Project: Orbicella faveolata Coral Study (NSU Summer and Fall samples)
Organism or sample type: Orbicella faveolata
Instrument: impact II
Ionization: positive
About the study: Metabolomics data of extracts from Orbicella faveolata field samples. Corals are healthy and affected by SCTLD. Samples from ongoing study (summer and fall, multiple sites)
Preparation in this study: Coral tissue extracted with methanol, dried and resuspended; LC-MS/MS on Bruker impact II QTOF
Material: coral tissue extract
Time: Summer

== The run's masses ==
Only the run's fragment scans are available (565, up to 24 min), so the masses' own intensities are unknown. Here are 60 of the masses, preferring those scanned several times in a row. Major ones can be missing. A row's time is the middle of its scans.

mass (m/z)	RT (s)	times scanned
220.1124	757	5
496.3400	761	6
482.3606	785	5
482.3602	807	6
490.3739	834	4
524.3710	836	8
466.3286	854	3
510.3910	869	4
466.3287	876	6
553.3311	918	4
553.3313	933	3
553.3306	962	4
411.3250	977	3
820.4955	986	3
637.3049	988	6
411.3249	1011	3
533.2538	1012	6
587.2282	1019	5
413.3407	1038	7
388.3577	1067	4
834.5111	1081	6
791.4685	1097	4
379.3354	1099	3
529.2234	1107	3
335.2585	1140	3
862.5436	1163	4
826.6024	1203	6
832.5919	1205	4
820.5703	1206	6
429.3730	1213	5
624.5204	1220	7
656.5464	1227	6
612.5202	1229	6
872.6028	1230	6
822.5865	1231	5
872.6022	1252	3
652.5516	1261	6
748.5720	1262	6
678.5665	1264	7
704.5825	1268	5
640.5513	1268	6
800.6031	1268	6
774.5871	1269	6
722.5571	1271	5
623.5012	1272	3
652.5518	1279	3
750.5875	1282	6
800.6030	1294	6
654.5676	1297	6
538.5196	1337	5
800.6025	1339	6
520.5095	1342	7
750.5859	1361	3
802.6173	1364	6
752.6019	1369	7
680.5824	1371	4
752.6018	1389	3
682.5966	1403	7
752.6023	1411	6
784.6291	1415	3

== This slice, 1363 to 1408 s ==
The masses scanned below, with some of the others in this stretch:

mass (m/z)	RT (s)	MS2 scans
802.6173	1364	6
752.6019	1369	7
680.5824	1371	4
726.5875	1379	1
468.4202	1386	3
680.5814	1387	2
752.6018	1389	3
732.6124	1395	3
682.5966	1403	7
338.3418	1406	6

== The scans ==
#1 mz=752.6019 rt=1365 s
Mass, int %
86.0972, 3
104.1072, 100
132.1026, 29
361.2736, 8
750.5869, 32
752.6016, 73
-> Tentative composition C44H82NO8+.
Peaks:
  752.6016: C44H82NO8+ (precursor)
  361.2736: C23H37O3+
  132.1026: C6H14NO2+
  104.1072: C5H14NO+

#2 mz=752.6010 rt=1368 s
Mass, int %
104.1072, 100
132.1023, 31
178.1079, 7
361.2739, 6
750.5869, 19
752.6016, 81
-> Tentative composition C44H82NO8+.
Peaks:
  752.6016: C44H82NO8+ (precursor)
  361.2739: C23H37O3+
  178.1079: C7H16NO4+
  132.1023: C6H14NO2+
  104.1072: C5H14NO+

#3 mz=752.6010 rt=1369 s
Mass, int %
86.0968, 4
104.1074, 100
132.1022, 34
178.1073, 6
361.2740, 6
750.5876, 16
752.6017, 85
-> Tentative composition C44H82NO8+.
Peaks:
  752.6017: C44H82NO8+ (precursor)
  361.2740: C23H37O3+
  178.1073: C7H16NO4+
  132.1022: C6H14NO2+
  104.1074: C5H14NO+
  86.0968: C5H12N+

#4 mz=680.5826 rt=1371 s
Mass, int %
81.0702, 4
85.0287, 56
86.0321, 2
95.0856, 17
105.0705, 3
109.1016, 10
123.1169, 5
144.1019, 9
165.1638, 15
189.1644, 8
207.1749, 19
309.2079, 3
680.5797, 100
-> The ion is best explained as C41H78NO6+.
Peaks:
  680.5797: C41H78NO6+ (precursor)
  309.2079: C18H29O4+
  207.1749: C14H23O+
  189.1644: C14H21+
  165.1638: C12H21+
  123.1169: C9H15+
  109.1016: C8H13+
  105.0705: C8H9+
  95.0856: C7H11+
  85.0287: C4H5O2+
  81.0702: C6H9+

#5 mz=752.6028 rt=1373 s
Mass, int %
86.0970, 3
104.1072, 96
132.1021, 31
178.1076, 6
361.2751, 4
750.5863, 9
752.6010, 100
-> Tentative composition C44H82NO8+.
Peaks:
  752.6010: C44H82NO8+ (precursor)
  178.1076: C7H16NO4+
  132.1021: C6H14NO2+
  104.1072: C5H14NO+

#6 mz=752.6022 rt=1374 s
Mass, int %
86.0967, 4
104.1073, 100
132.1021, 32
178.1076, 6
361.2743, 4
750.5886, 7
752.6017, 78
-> Tentative composition C44H82NO8+.
Peaks:
  752.6017: C44H82NO8+ (precursor)
  178.1076: C7H16NO4+
  132.1021: C6H14NO2+
  104.1073: C5H14NO+

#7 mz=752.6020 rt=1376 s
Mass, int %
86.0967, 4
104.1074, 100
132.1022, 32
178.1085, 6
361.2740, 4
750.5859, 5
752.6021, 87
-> Tentative composition C44H82NO8+.
Peaks:
  752.6021: C44H82NO8+ (precursor)
  178.1085: C7H16NO4+
  132.1022: C6H14NO2+
  104.1074: C5H14NO+

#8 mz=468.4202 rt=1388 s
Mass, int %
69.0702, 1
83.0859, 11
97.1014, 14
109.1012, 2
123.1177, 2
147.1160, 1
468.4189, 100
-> Best formula C32H53NO as [M+H]+; not identified further.
Peaks:
  468.4189: C32H54NO+ (precursor)
  123.1177: C9H15+
  109.1012: C8H13+
  97.1014: C7H13+
  83.0859: C6H11+
  69.0702: C5H9+

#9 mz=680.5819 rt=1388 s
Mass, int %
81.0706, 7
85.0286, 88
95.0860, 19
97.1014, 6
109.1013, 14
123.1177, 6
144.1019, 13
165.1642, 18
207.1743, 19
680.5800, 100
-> Formula only (level 4): ion C41H78NO6+; adduct uncertain.
Peaks:
  680.5800: C41H78NO6+ (precursor)
  207.1743: C14H23O+
  165.1642: C12H21+
  123.1177: C9H15+
  109.1013: C8H13+
  97.1014: C7H13+
  95.0860: C7H11+
  85.0286: C4H5O2+
  81.0706: C6H9+

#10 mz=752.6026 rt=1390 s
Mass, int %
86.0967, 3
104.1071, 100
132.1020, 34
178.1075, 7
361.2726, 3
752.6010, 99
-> Tentative composition C44H82NO8+.
Peaks:
  752.6010: C44H82NO8+ (precursor)
  178.1075: C7H16NO4+
  132.1020: C6H14NO2+
  104.1071: C5H14NO+

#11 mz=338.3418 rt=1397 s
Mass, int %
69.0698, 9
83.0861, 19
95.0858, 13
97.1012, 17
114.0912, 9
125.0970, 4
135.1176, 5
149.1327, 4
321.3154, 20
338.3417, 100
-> C22H43NO, [M+H]+: FA 22:1 amide or an isomer (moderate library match).
Peaks:
  338.3417: C22H44NO+ (precursor)
  321.3154: C22H41O+ loss of NH3
  149.1327: C11H17+
  135.1176: C10H15+
  114.0912: C6H12NO+
  97.1012: C7H13+
  95.0858: C7H11+
  83.0861: C6H11+
  69.0698: C5H9+

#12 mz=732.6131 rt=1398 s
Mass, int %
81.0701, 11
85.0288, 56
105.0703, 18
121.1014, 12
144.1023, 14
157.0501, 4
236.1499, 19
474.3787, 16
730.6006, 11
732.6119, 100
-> Level 4: C45H82NO6+.
Peaks:
  732.6119: C45H82NO6+ (precursor)
  474.3787: C26H52NO6+
  236.1499: C10H22NO5+
  157.0501: C7H9O4+
  121.1014: C9H13+
  105.0703: C8H9+
  85.0288: C4H5O2+
  81.0701: C6H9+

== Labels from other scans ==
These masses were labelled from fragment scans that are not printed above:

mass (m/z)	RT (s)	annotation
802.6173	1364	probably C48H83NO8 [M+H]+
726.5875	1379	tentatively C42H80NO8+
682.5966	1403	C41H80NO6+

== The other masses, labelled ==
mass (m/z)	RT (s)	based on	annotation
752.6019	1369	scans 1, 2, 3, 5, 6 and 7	tentatively C44H82NO8+
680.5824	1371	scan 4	C41H78NO6+
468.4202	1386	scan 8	probably C32H53NO [M+H]+
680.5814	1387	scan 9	C41H78NO6+
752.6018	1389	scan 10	tentatively C44H82NO8+
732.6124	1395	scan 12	C45H82NO6+
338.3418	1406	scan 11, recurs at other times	tentatively FA 22:1 amide or an isomer, C22H43NO [M+H]+, usually a lab contaminant (perhaps background, or a peak's tail)